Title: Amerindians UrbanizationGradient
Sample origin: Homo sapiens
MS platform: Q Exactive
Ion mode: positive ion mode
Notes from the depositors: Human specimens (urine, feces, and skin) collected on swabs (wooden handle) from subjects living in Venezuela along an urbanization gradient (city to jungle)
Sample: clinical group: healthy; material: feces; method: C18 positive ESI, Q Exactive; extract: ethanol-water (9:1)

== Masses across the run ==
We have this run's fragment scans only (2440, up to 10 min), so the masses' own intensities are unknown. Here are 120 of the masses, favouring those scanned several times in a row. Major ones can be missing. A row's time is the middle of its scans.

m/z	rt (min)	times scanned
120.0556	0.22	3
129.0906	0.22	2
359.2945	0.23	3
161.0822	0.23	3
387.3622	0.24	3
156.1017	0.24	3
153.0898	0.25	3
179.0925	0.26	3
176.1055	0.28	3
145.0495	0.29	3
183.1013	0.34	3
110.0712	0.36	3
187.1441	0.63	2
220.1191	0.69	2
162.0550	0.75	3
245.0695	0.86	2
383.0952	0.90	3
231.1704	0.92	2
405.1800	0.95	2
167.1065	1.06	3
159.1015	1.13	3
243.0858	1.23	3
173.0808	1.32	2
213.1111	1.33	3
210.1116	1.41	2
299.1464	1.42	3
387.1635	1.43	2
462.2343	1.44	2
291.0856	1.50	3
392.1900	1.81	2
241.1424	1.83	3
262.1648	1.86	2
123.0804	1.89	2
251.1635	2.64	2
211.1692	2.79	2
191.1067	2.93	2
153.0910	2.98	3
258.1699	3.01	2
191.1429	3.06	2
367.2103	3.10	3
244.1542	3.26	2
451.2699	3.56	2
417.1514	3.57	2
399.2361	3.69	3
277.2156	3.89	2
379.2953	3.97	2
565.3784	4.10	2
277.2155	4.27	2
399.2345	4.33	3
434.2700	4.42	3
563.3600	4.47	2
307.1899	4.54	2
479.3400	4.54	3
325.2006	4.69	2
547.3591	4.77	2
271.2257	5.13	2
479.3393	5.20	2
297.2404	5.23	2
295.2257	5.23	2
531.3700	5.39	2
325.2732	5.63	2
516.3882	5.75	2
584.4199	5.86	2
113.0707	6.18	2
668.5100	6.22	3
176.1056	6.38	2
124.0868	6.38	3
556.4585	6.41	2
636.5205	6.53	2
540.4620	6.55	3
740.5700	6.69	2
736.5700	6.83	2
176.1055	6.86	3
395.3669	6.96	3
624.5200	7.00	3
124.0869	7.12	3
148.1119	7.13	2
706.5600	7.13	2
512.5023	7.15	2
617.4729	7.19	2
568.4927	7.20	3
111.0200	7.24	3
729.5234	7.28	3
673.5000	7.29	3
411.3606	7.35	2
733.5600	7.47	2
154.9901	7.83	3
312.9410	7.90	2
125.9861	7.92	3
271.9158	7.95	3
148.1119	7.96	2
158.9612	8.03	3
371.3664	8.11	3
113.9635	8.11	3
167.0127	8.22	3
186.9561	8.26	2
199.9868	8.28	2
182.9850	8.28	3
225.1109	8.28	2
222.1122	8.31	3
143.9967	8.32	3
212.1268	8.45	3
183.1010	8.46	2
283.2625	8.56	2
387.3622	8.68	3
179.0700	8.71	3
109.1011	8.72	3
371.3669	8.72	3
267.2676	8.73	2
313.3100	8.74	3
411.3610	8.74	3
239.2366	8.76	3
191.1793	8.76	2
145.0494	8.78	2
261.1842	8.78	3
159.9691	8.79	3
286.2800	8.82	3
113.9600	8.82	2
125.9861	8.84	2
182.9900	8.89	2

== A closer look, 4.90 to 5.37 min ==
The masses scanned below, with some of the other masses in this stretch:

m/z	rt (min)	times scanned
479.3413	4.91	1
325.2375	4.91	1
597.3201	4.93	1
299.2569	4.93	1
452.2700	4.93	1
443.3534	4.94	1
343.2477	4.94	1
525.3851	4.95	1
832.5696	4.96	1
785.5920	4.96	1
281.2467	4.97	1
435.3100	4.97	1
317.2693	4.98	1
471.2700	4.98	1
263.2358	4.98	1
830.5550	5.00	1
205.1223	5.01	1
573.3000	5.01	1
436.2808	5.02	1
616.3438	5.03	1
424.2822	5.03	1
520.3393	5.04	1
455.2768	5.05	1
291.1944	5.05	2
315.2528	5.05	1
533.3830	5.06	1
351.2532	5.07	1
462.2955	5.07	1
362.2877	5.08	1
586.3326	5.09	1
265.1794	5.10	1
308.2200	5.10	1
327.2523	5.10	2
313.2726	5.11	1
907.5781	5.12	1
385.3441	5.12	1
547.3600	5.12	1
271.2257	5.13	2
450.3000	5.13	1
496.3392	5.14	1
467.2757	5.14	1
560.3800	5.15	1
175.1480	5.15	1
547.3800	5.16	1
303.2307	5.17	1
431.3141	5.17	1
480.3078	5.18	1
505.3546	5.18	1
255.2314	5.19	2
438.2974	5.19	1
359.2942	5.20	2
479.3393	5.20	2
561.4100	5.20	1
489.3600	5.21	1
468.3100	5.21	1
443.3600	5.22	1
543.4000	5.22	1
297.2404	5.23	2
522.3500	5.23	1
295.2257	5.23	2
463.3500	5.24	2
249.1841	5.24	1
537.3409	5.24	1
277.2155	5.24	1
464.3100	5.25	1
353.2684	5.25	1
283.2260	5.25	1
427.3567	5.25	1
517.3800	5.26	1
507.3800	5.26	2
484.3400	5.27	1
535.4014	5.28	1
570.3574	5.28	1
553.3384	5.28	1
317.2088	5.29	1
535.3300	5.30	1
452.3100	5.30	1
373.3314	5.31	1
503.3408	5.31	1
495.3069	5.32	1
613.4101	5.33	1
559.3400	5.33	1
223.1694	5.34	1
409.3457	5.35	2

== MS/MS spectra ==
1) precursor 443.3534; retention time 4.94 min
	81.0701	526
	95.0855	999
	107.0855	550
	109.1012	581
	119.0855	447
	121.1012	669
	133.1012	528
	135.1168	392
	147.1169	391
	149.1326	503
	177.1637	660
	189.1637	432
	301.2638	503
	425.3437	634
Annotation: C29H47O3+; most likely C29H46O3 as [M+H]+. No structure assigned. Estimated probability 0.84.
Annotated peaks:
- m/z 81.0701 C6H9+
- m/z 95.0855 C7H11+
- m/z 107.0855 C8H11+
- m/z 109.1012 C8H13+
- m/z 119.0855 C9H11+
- m/z 147.1169 C11H15+
- m/z 149.1326 C11H17+
- m/z 177.1637 C13H21+
- m/z 189.1637 C14H21+
- m/z 425.3437 C29H45O2+ (loss of H2O)

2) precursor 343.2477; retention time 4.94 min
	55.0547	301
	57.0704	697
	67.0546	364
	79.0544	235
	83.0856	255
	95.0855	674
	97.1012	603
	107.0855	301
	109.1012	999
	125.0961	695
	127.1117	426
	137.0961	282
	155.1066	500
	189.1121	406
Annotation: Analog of FA 18:2;O; mass difference +46.0055, +CH2O2. Formula C19H34O5, [M+H]+. Treat the relationship as a lead only.
Annotated peaks:
- m/z 55.0547 C4H7+
- m/z 57.0704 C4H9+
- m/z 67.0546 C5H7+
- m/z 79.0544 C6H7+
- m/z 83.0856 C6H11+
- m/z 95.0855 C7H11+
- m/z 97.1012 C7H13+
- m/z 107.0855 C8H11+
- m/z 109.1012 C8H13+
- m/z 155.1066 C9H15O2+ (loss of C10H20O3)
- m/z 189.1121 C9H17O4+ (loss of C10H18O)

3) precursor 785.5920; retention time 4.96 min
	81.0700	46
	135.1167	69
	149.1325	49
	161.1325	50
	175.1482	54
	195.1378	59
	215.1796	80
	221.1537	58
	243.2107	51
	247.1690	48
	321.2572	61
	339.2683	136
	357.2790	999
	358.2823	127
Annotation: Composition C48H81O8+; not identified further. Estimated probability 1.00. Class: Steroids and steroid derivatives.
Annotated peaks:
- m/z 81.0700 C6H9+
- m/z 149.1325 C11H17+
- m/z 161.1325 C12H17+
- m/z 175.1482 C13H19+
- m/z 195.1378 C12H19O2+
- m/z 215.1796 C16H23+
- m/z 221.1537 C14H21O2+
- m/z 243.2107 C18H27+
- m/z 247.1690 C16H23O2+
- m/z 321.2572 C24H33+
- m/z 339.2683 C24H35O+
- m/z 357.2790 C24H37O2+

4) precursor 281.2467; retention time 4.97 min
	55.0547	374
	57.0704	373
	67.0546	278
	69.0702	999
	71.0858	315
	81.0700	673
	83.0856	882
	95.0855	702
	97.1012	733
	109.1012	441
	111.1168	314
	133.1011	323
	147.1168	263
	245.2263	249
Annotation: Composition C18H33O2+; not identified further. Estimated probability 1.00. Class: Fatty Acyls.
Annotated peaks:
- m/z 55.0547 C4H7+
- m/z 57.0704 C4H9+
- m/z 67.0546 C5H7+
- m/z 69.0702 C5H9+
- m/z 71.0858 C5H11+
- m/z 81.0700 C6H9+
- m/z 83.0856 C6H11+ (loss of C12H22O2)
- m/z 95.0855 C7H11+ (loss of C11H22O2)
- m/z 97.1012 C7H13+ (loss of C11H20O2)
- m/z 109.1012 C8H13+ (loss of C10H20O2)
- m/z 111.1168 C8H15+ (loss of C10H18O2)
- m/z 147.1168 C11H15+
- m/z 245.2263 C18H29+ (loss of 2 H2O)

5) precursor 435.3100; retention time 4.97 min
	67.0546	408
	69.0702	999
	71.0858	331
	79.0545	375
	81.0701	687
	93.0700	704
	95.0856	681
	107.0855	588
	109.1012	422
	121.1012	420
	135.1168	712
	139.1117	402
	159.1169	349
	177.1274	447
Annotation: Composition C26H43O5+; not identified further. Estimated probability 0.92.
Annotated peaks:
- m/z 67.0546 C5H7+
- m/z 69.0702 C5H9+
- m/z 71.0858 C5H11+
- m/z 79.0545 C6H7+
- m/z 81.0701 C6H9+
- m/z 93.0700 C7H9+
- m/z 95.0856 C7H11+
- m/z 107.0855 C8H11+
- m/z 109.1012 C8H13+
- m/z 139.1117 C9H15O+
- m/z 159.1169 C12H15+
- m/z 177.1274 C12H17O+

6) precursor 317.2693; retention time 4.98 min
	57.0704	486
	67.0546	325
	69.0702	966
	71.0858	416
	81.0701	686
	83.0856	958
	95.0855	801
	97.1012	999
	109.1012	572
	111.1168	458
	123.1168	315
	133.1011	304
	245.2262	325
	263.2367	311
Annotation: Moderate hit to 9,10-Dihydroxystearic acid, CCCCCCCCC(O)C(O)CCCCCCCC(=O)O; C18H36O4 as [M+H]+. The formula is firmer than the structure. Shorthand FA 18:0;O2. The spectrum does not place double bonds or branches. Compound class: Lipids and lipid-like molecules > Fatty Acyls.
Annotated peaks:
- m/z 57.0704 C4H9+
- m/z 67.0546 C5H7+
- m/z 69.0702 C5H9+
- m/z 71.0858 C5H11+
- m/z 81.0701 C6H9+
- m/z 83.0856 C6H11+
- m/z 95.0855 C7H11+
- m/z 97.1012 C7H13+
- m/z 109.1012 C8H13+
- m/z 263.2367 C18H31O+ (loss of 3 H2O)

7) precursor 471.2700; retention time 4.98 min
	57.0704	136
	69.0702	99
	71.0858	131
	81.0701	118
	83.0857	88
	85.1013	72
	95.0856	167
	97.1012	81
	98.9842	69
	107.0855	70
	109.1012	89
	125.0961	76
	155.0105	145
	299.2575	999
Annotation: [M+H]+ of LPG 15:0, C21H43O9P. Estimated probability 0.90.
Annotated peaks:
- m/z 57.0704 C4H9+
- m/z 69.0702 C5H9+
- m/z 71.0858 C5H11+
- m/z 81.0701 C6H9+
- m/z 83.0857 C6H11+
- m/z 85.1013 C6H13+
- m/z 95.0856 C7H11+
- m/z 97.1012 C7H13+
- m/z 98.9842 H4O4P+
- m/z 107.0855 C8H11+
- m/z 109.1012 C8H13+
- m/z 155.0105 C3H8O5P+
- m/z 299.2575 C18H35O3+ (loss of C3H9O6P)

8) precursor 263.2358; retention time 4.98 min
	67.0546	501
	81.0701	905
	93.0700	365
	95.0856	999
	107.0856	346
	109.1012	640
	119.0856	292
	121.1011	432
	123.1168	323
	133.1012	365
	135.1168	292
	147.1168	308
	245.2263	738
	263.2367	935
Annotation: Composition C18H31O+; not identified further. Estimated probability 1.00. Class: Fatty Acyls.
Annotated peaks:
- m/z 67.0546 C5H7+ (loss of C13H24O)
- m/z 81.0701 C6H9+ (loss of C12H22O)
- m/z 93.0700 C7H9+ (loss of C11H22O)
- m/z 95.0856 C7H11+ (loss of C11H20O)
- m/z 107.0856 C8H11+ (loss of C10H20O)
- m/z 109.1012 C8H13+ (loss of C10H18O)
- m/z 119.0856 C9H11+ (loss of C9H20O)
- m/z 123.1168 C9H15+ (loss of C9H16O)
- m/z 147.1168 C11H15+ (loss of C7H16O)
- m/z 245.2263 C18H29+ (loss of H2O)
- m/z 263.2367 C18H31O+ precursor

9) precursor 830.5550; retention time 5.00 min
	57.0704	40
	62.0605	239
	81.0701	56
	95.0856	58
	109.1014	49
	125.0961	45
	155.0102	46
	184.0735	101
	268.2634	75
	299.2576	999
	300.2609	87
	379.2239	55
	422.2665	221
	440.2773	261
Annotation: Fragments with one fitting formula: 95.0856 C7H11+, 81.0701 C6H9+, 62.0605 C2H8NO+. No confident formula. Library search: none.

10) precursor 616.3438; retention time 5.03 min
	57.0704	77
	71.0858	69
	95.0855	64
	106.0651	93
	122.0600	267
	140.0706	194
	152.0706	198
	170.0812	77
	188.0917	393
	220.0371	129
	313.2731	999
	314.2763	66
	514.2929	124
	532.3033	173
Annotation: C27H55NO12P+; most likely C27H54NO12P as [M+H]+. No structure assigned. Estimated probability 0.95. Class: Glycerophospholipids.
Annotated peaks:
- m/z 57.0704 C4H9+
- m/z 71.0858 C5H11+
- m/z 95.0855 C7H11+
- m/z 106.0651 C7H8N+
- m/z 122.0600 C7H8NO+
- m/z 140.0706 C7H10NO2+
- m/z 152.0706 C8H10NO2+
- m/z 170.0812 C8H12NO3+
- m/z 188.0917 C8H14NO4+
- m/z 220.0371 C7H11NO5P+
- m/z 313.2731 C19H37O3+
- m/z 514.2929 C26H45NO7P+
- m/z 532.3033 C26H47NO8P+
Possible structures for C27H54NO12P [M+H]+ (probability):
- CCCCCCCCCCCCCCCC(=O)OCC(O)COP(=O)(O)OCCNCC1(O)OCC(O)C(O)C1O, p=24%
- CCCCCCCCCCCCCCCC(=O)OC(CO)COP(=O)(O)OCCNCC1(O)OCC(O)C(O)C1O, p=9%
- something else, p=67%

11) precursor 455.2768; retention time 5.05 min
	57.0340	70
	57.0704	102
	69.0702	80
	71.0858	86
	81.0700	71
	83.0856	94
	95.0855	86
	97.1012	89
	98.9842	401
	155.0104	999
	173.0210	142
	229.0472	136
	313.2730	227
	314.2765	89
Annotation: C21H44O8P+; most likely C21H43O8P as [M+H]+. No structure assigned. Estimated probability 0.95. Class: Glycerophospholipids.
Annotated peaks:
- m/z 57.0340 C3H5O+
- m/z 57.0704 C4H9+
- m/z 69.0702 C5H9+
- m/z 71.0858 C5H11+
- m/z 81.0700 C6H9+
- m/z 83.0856 C6H11+
- m/z 95.0855 C7H11+
- m/z 97.1012 C7H13+
- m/z 98.9842 H4O4P+
- m/z 155.0104 C3H8O5P+
- m/z 173.0210 C3H10O6P+
- m/z 229.0472 C6H14O7P+
- m/z 313.2730 C19H37O3+ (loss of C2H7O5P)

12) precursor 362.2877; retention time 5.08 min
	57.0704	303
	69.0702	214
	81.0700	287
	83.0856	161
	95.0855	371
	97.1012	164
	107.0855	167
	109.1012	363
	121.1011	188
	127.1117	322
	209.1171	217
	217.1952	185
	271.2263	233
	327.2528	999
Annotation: C19H40NO5+; most likely C19H36O5 as [M+NH4]+. No structure assigned. Estimated probability 0.93.
Annotated peaks:
- m/z 57.0704 C4H9+
- m/z 69.0702 C5H9+
- m/z 81.0700 C6H9+
- m/z 83.0856 C6H11+
- m/z 95.0855 C7H11+
- m/z 97.1012 C7H13+
- m/z 107.0855 C8H11+
- m/z 109.1012 C8H13+
- m/z 127.1117 C8H15O+
- m/z 217.1952 C16H25+
- m/z 271.2263 C16H31O3+ (loss of C3H9NO2)
- m/z 327.2528 C19H35O4+ (loss of H2O + NH3)

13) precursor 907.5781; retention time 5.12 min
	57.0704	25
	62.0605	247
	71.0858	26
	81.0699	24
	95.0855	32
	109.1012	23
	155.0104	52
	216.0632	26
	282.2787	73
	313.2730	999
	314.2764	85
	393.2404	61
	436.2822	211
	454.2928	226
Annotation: Composition C42H89N2O14P2+; not identified further. Estimated probability 0.99. Class: Glycerophospholipids.
Annotated peaks:
- m/z 62.0605 C2H8NO+
- m/z 155.0104 C3H8O5P+
- m/z 282.2787 C18H36NO+
- m/z 313.2730 C19H37O3+
- m/z 436.2822 C21H43NO6P+
- m/z 454.2928 C21H45NO7P+

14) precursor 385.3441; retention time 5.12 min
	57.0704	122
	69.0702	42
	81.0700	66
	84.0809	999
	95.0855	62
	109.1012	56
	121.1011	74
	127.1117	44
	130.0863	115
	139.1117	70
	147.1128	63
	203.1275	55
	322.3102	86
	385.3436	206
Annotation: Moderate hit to Lys-C16:0, CCCCCCCCCCCCCCCC(=O)NC(CCCCN)C(=O)O; C22H44N2O3 as [M+H]+. The formula is firmer than the structure. Ambiguous: CCCCCCCCCCCCCCCC(=O)NCCCCC(N)C(=O)O fits too. Compound class: Organic acids and derivatives / Carboxylic acids and derivatives.
Annotated peaks:
- m/z 57.0704 C4H9+
- m/z 81.0700 C6H9+
- m/z 84.0809 C5H10N+
- m/z 95.0855 C7H11+
- m/z 130.0863 C6H12NO2+
- m/z 147.1128 C6H15N2O2+
- m/z 385.3436 C22H45N2O3+ precursor

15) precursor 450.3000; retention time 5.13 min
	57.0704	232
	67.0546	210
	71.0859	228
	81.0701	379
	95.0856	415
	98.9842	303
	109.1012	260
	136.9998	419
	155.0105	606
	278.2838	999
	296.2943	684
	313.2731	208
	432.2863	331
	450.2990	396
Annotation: Fragments with one fitting formula: 109.1012 C8H13+, 95.0856 C7H11+, 81.0701 C6H9+, 71.0859 C5H11+, 67.0546 C5H7+, 57.0704 C4H9+. No confident formula. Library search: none. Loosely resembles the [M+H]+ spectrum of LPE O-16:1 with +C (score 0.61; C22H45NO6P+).

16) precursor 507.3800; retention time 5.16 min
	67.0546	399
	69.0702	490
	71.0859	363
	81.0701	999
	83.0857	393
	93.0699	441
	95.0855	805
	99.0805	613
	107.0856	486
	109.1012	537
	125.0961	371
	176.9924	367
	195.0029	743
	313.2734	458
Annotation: Tentative composition C29H51N2O5+. The call may need more than this one scan. Estimated probability 0.54.
Annotated peaks:
- m/z 67.0546 C5H7+
- m/z 69.0702 C5H9+
- m/z 71.0859 C5H11+
- m/z 81.0701 C6H9+
- m/z 83.0857 C6H11+
- m/z 93.0699 C7H9+
- m/z 95.0855 C7H11+
- m/z 99.0805 C6H11O+
- m/z 107.0856 C8H11+
- m/z 109.1012 C8H13+
- m/z 313.2734 C19H37O3+ (loss of C10H14N2O2)

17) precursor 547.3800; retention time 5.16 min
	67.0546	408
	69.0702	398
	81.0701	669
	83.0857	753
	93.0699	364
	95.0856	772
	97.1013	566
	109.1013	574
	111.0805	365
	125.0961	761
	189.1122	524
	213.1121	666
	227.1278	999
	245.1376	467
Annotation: Tentative composition C27H56NaO9+. This ion alone may not settle the call. Estimated probability 0.50.
Annotated peaks:
- m/z 67.0546 C5H7+
- m/z 69.0702 C5H9+
- m/z 81.0701 C6H9+
- m/z 83.0857 C6H11+
- m/z 93.0699 C7H9+
- m/z 95.0856 C7H11+
- m/z 97.1013 C7H13+
- m/z 109.1013 C8H13+
- m/z 111.0805 C7H11O+
- m/z 189.1122 C9H17O4+
- m/z 213.1121 C11H17O4+
- m/z 227.1278 C12H19O4+
- m/z 245.1376 C12H21O5+

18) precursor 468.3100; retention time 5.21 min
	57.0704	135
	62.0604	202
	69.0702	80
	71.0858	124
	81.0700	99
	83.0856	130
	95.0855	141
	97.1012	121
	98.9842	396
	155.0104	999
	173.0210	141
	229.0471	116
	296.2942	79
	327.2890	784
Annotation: LPE 17:0, C22H46NO7P, [M+H]+; lysophosphatidylethanolamine by its class-specific fragments. Branching and the place of the chain on the backbone are not determined.
Annotated peaks:
- m/z 57.0704 C4H9+
- m/z 62.0604 C2H8NO+
- m/z 69.0702 C5H9+
- m/z 71.0858 C5H11+
- m/z 81.0700 C6H9+
- m/z 83.0856 C6H11+
- m/z 95.0855 C7H11+
- m/z 97.1012 C7H13+
- m/z 98.9842 H4O4P+
- m/z 155.0104 C3H8O5P+
- m/z 173.0210 C3H10O6P+
- m/z 229.0471 C6H14O7P+
- m/z 296.2942 C19H38NO+ (loss of C3H9O6P)
- m/z 327.2890 C20H39O3+ (loss of C2H8NO4P)

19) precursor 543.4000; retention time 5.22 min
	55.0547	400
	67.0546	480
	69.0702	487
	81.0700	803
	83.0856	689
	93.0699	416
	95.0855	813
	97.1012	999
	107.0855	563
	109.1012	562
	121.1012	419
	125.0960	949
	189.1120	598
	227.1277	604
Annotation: Fragments with one fitting formula: 109.1012 C8H13+, 107.0855 C8H11+, 97.1012 C7H13+, 95.0855 C7H11+, 93.0699 C7H9+, 83.0856 C6H11+, 81.0700 C6H9+, 69.0702 C5H9+, 67.0546 C5H7+, 55.0547 C4H7+. Ranked ion formulas (unconfirmed): C29H55N2O7+ 0.37. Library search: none.

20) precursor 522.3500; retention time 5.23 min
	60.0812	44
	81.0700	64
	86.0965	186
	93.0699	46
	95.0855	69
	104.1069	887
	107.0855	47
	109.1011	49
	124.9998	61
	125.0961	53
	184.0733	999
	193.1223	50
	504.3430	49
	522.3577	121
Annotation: Fragments with one fitting formula: 104.1069 C5H14NO+, 95.0855 C7H11+, 86.0965 C5H12N+, 81.0700 C6H9+. Possible markers: 104.1069 (choline). No confident formula. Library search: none.

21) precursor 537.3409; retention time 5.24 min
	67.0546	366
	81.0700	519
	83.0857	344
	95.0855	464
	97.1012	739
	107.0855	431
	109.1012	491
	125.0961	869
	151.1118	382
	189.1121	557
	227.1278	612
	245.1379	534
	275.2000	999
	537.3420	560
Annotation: Ranked ion formulas (unconfirmed): C30H49O8+ 0.87. Top candidate: [M+H]+ of C30H48O8. Assuming C30H49O8+: peaks explained: 275.2000 C18H27O2+, 245.1379 C12H21O5+, 227.1278 C12H19O4+, 189.1121 C9H17O4+, 151.1118 C10H15O+, 109.1012 C8H13+, 107.0855 C8H11+, 97.1012 C7H13+, 95.0855 C7H11+, 83.0857 C6H11+, 81.0700 C6H9+, 67.0546 C5H7+. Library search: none.

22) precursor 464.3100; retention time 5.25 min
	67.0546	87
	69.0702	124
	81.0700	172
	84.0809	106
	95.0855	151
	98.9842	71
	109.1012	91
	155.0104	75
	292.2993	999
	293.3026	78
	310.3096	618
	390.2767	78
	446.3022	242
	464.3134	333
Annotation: Tentatively the lipid LPE O-18:2 (C23H46NO6P, [M+H]+). Estimated probability 0.67.
Annotated peaks:
- m/z 67.0546 C5H7+
- m/z 69.0702 C5H9+
- m/z 81.0700 C6H9+
- m/z 84.0809 C5H10N+
- m/z 95.0855 C7H11+
- m/z 98.9842 H4O4P+
- m/z 109.1012 C8H13+
- m/z 155.0104 C3H8O5P+
- m/z 292.2993 C20H38N+ (loss of C3H9O6P)
- m/z 310.3096 C20H40NO+ (loss of C3H7O5P)
- m/z 390.2767 C20H41NO4P+ (loss of C3H6O2)
- m/z 446.3022 C23H45NO5P+ (loss of H2O)
- m/z 464.3134 C23H47NO6P+ precursor

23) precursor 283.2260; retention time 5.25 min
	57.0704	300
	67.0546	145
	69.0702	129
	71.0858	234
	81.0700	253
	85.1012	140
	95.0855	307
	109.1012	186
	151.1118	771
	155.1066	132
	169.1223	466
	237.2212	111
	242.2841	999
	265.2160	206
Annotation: Composition C17H31O3+; not identified further. A better scan would help confirm this. Estimated probability 0.91.
Annotated peaks:
- m/z 57.0704 C4H9+
- m/z 67.0546 C5H7+
- m/z 69.0702 C5H9+
- m/z 71.0858 C5H11+
- m/z 81.0700 C6H9+
- m/z 85.1012 C6H13+ (loss of C11H18O3)
- m/z 95.0855 C7H11+ (loss of C10H20O3)
- m/z 109.1012 C8H13+ (loss of C9H18O3)
- m/z 151.1118 C10H15O+ (loss of C7H16O2)
- m/z 155.1066 C9H15O2+ (loss of C8H16O)
- m/z 169.1223 C10H17O2+ (loss of C7H14O)
- m/z 237.2212 C16H29O+ (loss of CH2O2)
- m/z 265.2160 C17H29O2+ (loss of H2O)

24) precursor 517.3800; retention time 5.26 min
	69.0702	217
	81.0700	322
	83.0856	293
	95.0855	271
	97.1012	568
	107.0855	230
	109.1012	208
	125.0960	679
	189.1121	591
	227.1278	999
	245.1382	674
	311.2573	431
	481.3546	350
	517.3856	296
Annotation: Fragments with one fitting formula: 109.1012 C8H13+, 107.0855 C8H11+, 97.1012 C7H13+, 95.0855 C7H11+, 83.0856 C6H11+, 81.0700 C6H9+, 69.0702 C5H9+. No confident formula. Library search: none.

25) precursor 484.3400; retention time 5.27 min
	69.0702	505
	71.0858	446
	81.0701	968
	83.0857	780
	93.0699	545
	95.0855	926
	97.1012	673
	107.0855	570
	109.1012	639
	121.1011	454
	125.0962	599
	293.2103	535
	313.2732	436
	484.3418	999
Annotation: Composition C30H46NO4+; not identified further. Estimated probability 0.92.
Annotated peaks:
- m/z 69.0702 C5H9+
- m/z 71.0858 C5H11+
- m/z 81.0701 C6H9+
- m/z 83.0857 C6H11+
- m/z 93.0699 C7H9+
- m/z 95.0855 C7H11+
- m/z 97.1012 C7H13+
- m/z 107.0855 C8H11+
- m/z 109.1012 C8H13+
- m/z 293.2103 C18H29O3+ (loss of C12H17NO)
- m/z 313.2732 C19H37O3+ (loss of C11H9NO)
- m/z 484.3418 C30H46NO4+ precursor

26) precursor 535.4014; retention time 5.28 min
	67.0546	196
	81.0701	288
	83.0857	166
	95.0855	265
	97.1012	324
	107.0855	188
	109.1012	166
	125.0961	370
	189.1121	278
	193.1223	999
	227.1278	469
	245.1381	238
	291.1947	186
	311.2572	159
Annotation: Composition C32H55O6+; not identified further. A better scan would help confirm this. Estimated probability 0.90.
Annotated peaks:
- m/z 67.0546 C5H7+
- m/z 81.0701 C6H9+
- m/z 83.0857 C6H11+
- m/z 95.0855 C7H11+
- m/z 97.1012 C7H13+
- m/z 107.0855 C8H11+
- m/z 109.1012 C8H13+
- m/z 189.1121 C9H17O4+
- m/z 193.1223 C12H17O2+
- m/z 227.1278 C12H19O4+
- m/z 245.1381 C12H21O5+
- m/z 291.1947 C18H27O3+
- m/z 311.2572 C19H35O3+
Possible structures for C32H54O6 [M+H]+ (probability):
- C=CC=CC(C)C1OC(=O)CCC=CC(C)C(O)CC(O)C=CC(C)C(O)C(C)CC(C)CCC(O)C1C, p=17%
- something else, p=83%

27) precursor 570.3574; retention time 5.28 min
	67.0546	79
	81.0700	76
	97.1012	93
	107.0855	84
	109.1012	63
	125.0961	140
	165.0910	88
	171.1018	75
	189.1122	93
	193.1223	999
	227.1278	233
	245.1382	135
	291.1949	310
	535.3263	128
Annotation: Tentative composition C28H53NNaO9+. This ion alone may not settle the call. Estimated probability 0.68.
Annotated peaks:
- m/z 67.0546 C5H7+
- m/z 81.0700 C6H9+
- m/z 97.1012 C7H13+
- m/z 107.0855 C8H11+
- m/z 109.1012 C8H13+
- m/z 165.0910 C10H13O2+
- m/z 171.1018 C9H15O3+
- m/z 189.1122 C9H17O4+
- m/z 193.1223 C12H17O2+
- m/z 227.1278 C12H19O4+
- m/z 245.1382 C12H21O5+
- m/z 291.1949 C18H27O3+

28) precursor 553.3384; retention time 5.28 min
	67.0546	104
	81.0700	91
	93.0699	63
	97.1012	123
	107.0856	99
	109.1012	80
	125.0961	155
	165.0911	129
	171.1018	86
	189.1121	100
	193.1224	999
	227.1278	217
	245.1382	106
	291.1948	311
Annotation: Ranked ion formulas (unconfirmed): C30H49O9+ 0.60; C31H45N4O5+ 0.12. Assuming C30H49O9+: fragments: 291.1948 C18H27O3+, 245.1382 C12H21O5+, 227.1278 C12H19O4+, 193.1224 C12H17O2+, 189.1121 C9H17O4+, 171.1018 C9H15O3+, 165.0911 C10H13O2+, 109.1012 C8H13+, 107.0856 C8H11+, 97.1012 C7H13+, 93.0699 C7H9+, 81.0700 C6H9+, 67.0546 C5H7+. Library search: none.

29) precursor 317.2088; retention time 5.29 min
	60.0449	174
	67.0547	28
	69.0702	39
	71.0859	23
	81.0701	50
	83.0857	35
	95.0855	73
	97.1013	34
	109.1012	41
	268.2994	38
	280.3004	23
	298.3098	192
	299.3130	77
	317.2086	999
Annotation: Tentative composition C18H30NaO3+.

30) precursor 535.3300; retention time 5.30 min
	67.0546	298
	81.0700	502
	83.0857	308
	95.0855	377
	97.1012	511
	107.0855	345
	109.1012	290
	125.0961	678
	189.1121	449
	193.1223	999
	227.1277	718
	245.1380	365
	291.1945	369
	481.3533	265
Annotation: Fragments with one fitting formula: 109.1012 C8H13+, 107.0855 C8H11+, 97.1012 C7H13+, 95.0855 C7H11+, 83.0857 C6H11+, 81.0700 C6H9+, 67.0546 C5H7+. Ranked ion formulas (unconfirmed): C27H51O8S+ 0.10. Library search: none.

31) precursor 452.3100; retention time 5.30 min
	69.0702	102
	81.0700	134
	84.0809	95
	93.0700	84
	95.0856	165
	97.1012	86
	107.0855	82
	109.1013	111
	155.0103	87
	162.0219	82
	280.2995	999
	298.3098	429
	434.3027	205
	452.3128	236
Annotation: Tentatively the lipid LPE O-17:1 (C22H46NO6P, [M+H]+). Estimated probability 0.63.
Annotated peaks:
- m/z 69.0702 C5H9+
- m/z 81.0700 C6H9+
- m/z 84.0809 C5H10N+
- m/z 93.0700 C7H9+
- m/z 95.0856 C7H11+
- m/z 97.1012 C7H13+
- m/z 107.0855 C8H11+
- m/z 109.1013 C8H13+
- m/z 155.0103 C3H8O5P+
- m/z 280.2995 C19H38N+ (loss of C3H9O6P)
- m/z 298.3098 C19H40NO+ (loss of C3H7O5P)
- m/z 434.3027 C22H45NO5P+ (loss of H2O)
- m/z 452.3128 C22H47NO6P+ precursor

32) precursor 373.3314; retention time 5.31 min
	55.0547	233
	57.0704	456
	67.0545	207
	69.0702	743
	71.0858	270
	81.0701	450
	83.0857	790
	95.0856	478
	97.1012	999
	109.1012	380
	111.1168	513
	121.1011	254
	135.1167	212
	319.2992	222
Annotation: [M+H]+ of C22H44O4; a weak lead is 11,14-dihydroxydocosanoic acid, CCCCCCCCC(O)CCC(O)CCCCCCCCCC(=O)O or something close to it. Estimated probability 0.51. Class: Fatty Acyls.
Annotated peaks:
- m/z 55.0547 C4H7+
- m/z 57.0704 C4H9+
- m/z 67.0545 C5H7+
- m/z 69.0702 C5H9+
- m/z 71.0858 C5H11+
- m/z 81.0701 C6H9+
- m/z 83.0857 C6H11+
- m/z 95.0856 C7H11+
- m/z 97.1012 C7H13+
- m/z 109.1012 C8H13+
- m/z 111.1168 C8H15+
- m/z 319.2992 C22H39O+ (loss of 3 H2O)

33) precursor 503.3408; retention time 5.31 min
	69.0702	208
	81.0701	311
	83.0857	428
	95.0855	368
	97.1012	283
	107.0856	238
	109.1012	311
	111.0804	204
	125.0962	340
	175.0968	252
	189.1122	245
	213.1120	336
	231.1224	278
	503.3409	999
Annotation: Fragments with one fitting formula: 111.0804 C7H11O+, 109.1012 C8H13+, 107.0856 C8H11+, 97.1012 C7H13+, 95.0855 C7H11+, 83.0857 C6H11+, 81.0701 C6H9+, 69.0702 C5H9+. Ranked ion formulas (unconfirmed): C27H51O6S+ 0.11. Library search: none.

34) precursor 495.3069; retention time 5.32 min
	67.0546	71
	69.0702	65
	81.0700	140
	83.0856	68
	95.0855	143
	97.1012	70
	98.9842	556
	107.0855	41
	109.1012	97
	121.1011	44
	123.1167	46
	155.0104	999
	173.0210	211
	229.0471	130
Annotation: C24H48O8P+; most likely C24H47O8P as [M+H]+. No structure assigned. Estimated probability 0.98. Class: Glycerophospholipids.
Annotated peaks:
- m/z 67.0546 C5H7+
- m/z 69.0702 C5H9+
- m/z 81.0700 C6H9+
- m/z 83.0856 C6H11+
- m/z 95.0855 C7H11+
- m/z 97.1012 C7H13+
- m/z 98.9842 H4O4P+
- m/z 107.0855 C8H11+
- m/z 109.1012 C8H13+
- m/z 123.1167 C9H15+
- m/z 155.0104 C3H8O5P+
- m/z 173.0210 C3H10O6P+
- m/z 229.0471 C6H14O7P+

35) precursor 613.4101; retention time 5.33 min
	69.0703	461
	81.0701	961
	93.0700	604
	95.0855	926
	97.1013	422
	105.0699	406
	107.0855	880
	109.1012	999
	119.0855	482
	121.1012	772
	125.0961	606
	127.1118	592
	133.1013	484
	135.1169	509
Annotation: Tentative composition C37H57O7+. This ion alone may not settle the call. Estimated probability 0.58.
Annotated peaks:
- m/z 69.0703 C5H9+
- m/z 81.0701 C6H9+
- m/z 93.0700 C7H9+
- m/z 95.0855 C7H11+
- m/z 97.1013 C7H13+
- m/z 105.0699 C8H9+
- m/z 107.0855 C8H11+
- m/z 109.1012 C8H13+
- m/z 119.0855 C9H11+
- m/z 127.1118 C8H15O+

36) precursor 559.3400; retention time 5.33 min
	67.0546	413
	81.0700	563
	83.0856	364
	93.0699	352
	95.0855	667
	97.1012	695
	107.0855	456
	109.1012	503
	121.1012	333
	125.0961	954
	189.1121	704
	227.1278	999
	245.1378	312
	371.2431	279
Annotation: Fragments with one fitting formula: 109.1012 C8H13+, 107.0855 C8H11+, 97.1012 C7H13+, 95.0855 C7H11+, 93.0699 C7H9+, 83.0856 C6H11+, 81.0700 C6H9+, 67.0546 C5H7+. Ranked ion formulas (unconfirmed): C29H52O8P+ 0.30; C36H47O5+ 0.17. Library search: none.

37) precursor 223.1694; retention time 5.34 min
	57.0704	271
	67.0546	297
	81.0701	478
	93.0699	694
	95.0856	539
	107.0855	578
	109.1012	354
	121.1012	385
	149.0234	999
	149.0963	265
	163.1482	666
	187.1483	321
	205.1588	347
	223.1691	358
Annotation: Composition C14H23O2+; not identified further. Estimated probability 1.00.
Annotated peaks:
- m/z 57.0704 C4H9+ (loss of C10H14O2)
- m/z 67.0546 C5H7+ (loss of C9H16O2)
- m/z 81.0701 C6H9+ (loss of C8H14O2)
- m/z 93.0699 C7H9+ (loss of C7H14O2)
- m/z 95.0856 C7H11+ (loss of C7H12O2)
- m/z 107.0855 C8H11+ (loss of C6H12O2)
- m/z 109.1012 C8H13+ (loss of C6H10O2)
- m/z 149.0963 C10H13O+ (loss of C4H10O)
- m/z 163.1482 C12H19+ (loss of C2H4O2)
- m/z 187.1483 C14H19+ (loss of 2 H2O)
- m/z 205.1588 C14H21O+ (loss of H2O)
- m/z 223.1691 C14H23O2+ precursor

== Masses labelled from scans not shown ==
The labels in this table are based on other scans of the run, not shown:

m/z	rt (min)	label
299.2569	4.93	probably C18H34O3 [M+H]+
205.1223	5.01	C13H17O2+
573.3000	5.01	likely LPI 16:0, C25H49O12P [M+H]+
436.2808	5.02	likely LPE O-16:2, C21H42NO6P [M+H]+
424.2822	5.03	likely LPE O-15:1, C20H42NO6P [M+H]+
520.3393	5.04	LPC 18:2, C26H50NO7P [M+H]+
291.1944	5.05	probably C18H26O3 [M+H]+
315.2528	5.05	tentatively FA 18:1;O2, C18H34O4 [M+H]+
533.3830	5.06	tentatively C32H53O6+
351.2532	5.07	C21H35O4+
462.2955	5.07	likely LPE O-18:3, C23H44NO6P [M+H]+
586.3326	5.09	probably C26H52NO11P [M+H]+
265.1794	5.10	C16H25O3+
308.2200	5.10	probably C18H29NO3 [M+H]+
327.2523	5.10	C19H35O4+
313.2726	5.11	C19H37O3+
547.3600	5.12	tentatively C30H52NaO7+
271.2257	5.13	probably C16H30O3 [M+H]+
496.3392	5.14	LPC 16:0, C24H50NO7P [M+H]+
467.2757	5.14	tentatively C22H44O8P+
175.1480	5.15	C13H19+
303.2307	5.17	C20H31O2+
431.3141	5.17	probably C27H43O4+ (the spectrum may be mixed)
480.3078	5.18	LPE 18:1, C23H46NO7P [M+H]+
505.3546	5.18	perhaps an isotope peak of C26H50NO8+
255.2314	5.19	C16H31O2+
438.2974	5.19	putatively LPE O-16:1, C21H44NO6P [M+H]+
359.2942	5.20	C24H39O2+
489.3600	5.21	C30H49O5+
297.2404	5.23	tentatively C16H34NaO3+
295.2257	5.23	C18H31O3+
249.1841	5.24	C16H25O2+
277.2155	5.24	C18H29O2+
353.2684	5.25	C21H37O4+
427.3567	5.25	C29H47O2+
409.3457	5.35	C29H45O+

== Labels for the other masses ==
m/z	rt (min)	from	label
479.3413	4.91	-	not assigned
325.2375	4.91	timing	probably [M+H-H2O]+ of the molecule that gives 343.2477 (C19H34O5)
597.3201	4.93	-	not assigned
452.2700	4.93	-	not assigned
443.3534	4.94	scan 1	probably C29H46O3 [M+H]+
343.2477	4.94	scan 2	probably C19H34O5 [M+H]+
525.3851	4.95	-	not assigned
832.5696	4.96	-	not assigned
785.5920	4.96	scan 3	C48H81O8+
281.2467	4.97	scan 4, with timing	probably [M+H-H2O]+ of the molecule that gives 299.2569 (C18H34O3)
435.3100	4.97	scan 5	C26H43O5+
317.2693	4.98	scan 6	tentatively 9,10-Dihydroxystearic acid or an isomer, C18H36O4 [M+H]+
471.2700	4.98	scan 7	LPG 15:0, C21H43O9P [M+H]+
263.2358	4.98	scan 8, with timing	probably [M+H-2H2O]+ of the molecule that gives 299.2569 (C18H34O3)
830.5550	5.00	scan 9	not assigned
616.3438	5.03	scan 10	probably C27H54NO12P [M+H]+
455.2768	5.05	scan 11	probably C21H43O8P [M+H]+
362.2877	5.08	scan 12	probably C19H36O5 [M+NH4]+
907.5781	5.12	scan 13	C42H89N2O14P2+
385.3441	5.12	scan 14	tentatively Lys-C16:0 or an isomer, C22H44N2O3 [M+H]+
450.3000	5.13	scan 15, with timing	probably [M+H-H2O]+ of the molecule that gives 468.3100 (LPE 17:0)
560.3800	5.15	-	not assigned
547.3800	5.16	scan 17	tentatively C27H56NaO9+
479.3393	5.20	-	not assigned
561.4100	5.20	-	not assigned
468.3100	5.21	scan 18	LPE 17:0, C22H46NO7P [M+H]+
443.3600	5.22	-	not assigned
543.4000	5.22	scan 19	not assigned
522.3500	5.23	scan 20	not assigned
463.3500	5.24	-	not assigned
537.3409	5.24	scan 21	not assigned
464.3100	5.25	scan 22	tentatively LPE O-18:2, C23H46NO6P [M+H]+
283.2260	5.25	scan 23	probably C17H31O3+
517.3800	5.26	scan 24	not assigned
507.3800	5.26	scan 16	tentatively C29H51N2O5+
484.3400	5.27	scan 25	C30H46NO4+
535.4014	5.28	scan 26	probably C32H55O6+
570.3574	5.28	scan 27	tentatively C28H53NNaO9+
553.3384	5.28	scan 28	not assigned
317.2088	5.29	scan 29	tentatively C18H30NaO3+
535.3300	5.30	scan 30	not assigned
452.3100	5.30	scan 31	tentatively LPE O-17:1, C22H46NO6P [M+H]+
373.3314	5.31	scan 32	tentatively 11,14-dihydroxydocosanoic acid or an isomer, C22H44O4 [M+H]+
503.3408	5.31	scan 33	not assigned
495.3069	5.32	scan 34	probably C24H47O8P [M+H]+
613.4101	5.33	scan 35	tentatively C37H57O7+
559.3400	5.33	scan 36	not assigned
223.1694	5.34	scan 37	C14H23O2+

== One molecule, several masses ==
- At 4.93 min, 3 masses probably come from one molecule, C18H34O3: 299.2569 [M+H]+, 281.2467 [M+H-H2O]+ and 263.2358 [M+H-2H2O]+.
- At 4.94 min, 2 masses probably come from one molecule, C19H34O5: 343.2477 [M+H]+ and 325.2375 [M+H-H2O]+.
- At 5.21 min, 2 masses probably come from one molecule, LPE 17:0 (C22H46NO7P): 468.3100 [M+H]+ and 450.3000 [M+H-H2O]+.